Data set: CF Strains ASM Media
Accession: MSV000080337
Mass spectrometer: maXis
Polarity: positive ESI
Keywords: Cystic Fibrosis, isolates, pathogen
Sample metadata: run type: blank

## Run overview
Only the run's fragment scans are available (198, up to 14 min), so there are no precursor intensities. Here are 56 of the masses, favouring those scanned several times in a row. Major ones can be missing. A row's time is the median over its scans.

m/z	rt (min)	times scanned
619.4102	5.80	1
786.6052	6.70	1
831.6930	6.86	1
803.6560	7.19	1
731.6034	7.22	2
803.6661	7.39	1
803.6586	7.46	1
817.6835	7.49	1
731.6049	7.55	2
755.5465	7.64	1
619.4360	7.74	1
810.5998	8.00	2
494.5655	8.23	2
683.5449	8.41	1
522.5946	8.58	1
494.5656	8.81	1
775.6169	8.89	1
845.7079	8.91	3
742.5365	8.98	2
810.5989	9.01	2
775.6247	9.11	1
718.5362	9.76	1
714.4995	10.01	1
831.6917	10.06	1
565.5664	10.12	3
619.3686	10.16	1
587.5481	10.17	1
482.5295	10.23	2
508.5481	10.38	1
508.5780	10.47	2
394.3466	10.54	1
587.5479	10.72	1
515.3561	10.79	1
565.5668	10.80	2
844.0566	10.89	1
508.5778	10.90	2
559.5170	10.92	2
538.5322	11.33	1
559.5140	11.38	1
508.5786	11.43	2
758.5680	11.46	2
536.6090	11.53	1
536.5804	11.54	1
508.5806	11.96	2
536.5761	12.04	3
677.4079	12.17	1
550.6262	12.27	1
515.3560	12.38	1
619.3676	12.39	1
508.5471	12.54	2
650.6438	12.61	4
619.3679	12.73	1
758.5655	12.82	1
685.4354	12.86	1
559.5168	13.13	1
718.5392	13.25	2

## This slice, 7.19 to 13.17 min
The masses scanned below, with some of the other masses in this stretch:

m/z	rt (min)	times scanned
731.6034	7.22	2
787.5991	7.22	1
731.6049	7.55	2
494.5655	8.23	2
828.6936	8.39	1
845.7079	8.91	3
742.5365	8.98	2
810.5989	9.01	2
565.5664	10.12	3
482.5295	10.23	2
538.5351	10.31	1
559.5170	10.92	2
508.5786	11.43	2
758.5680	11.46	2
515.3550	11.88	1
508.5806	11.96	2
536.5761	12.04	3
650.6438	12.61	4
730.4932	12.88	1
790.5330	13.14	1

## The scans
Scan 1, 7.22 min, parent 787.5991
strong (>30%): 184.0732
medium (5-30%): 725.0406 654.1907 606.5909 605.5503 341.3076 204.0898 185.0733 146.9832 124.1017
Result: Ion formula probably C43H84N2O8P+.
Annotated peaks: 146.9832 C4H4O4P+

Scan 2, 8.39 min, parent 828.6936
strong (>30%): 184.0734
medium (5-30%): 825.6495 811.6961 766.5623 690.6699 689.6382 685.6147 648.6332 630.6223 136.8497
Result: Ion formula probably C47H95N3O6P+.

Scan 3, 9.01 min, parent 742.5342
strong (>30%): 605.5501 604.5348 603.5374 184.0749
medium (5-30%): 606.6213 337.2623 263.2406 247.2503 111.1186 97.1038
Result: Ion formula probably C41H77NO8P+.
Annotated peaks: 605.5501 C39H73O4+; 603.5374 C39H71O4+

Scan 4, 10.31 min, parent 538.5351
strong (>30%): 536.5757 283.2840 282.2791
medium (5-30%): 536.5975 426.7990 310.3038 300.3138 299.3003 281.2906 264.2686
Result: Ion formula probably C34H69N2O2+. The selected precursor is its M+1 isotope peak.

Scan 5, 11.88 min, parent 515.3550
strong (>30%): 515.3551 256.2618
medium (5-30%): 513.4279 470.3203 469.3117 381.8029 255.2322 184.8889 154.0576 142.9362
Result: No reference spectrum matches. No confident formula. Losses from the precursor: C2H6O to 469.3117.

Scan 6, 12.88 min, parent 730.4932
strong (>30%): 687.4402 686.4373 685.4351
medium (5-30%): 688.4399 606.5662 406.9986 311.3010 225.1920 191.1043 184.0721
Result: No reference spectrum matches. No confident formula. Losses from the precursor: C2H7N to 685.4351.

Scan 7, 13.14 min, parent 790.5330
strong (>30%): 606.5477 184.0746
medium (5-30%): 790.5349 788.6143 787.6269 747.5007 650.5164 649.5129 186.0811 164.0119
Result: Ion formula probably C45H77NO8P+. A better scan would help confirm this.
Annotated peaks: 790.5349 C45H77NO8P+ precursor; 747.5007 C43H72O8P+ loss of C2H5N; 606.5477 C38H72NO4+

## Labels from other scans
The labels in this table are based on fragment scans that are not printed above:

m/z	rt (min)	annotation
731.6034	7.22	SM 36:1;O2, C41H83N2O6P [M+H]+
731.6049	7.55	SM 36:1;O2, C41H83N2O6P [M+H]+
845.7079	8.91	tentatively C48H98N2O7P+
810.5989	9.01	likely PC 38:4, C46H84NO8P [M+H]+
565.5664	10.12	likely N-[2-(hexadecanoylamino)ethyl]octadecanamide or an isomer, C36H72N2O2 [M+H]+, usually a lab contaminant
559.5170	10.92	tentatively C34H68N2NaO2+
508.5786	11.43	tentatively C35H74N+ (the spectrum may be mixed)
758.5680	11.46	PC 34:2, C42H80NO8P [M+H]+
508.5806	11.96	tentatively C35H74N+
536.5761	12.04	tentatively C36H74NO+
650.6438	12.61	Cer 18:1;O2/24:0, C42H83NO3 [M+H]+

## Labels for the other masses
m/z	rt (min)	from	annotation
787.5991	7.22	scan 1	tentatively C43H84N2O8P+
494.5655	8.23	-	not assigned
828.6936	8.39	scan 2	tentatively C47H95N3O6P+
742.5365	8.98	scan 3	tentatively C41H77NO8P+
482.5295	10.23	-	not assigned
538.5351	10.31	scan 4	perhaps an isotope peak of C34H69N2O2+
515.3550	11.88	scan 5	not assigned
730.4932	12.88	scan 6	not assigned
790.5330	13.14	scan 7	tentatively C45H77NO8P+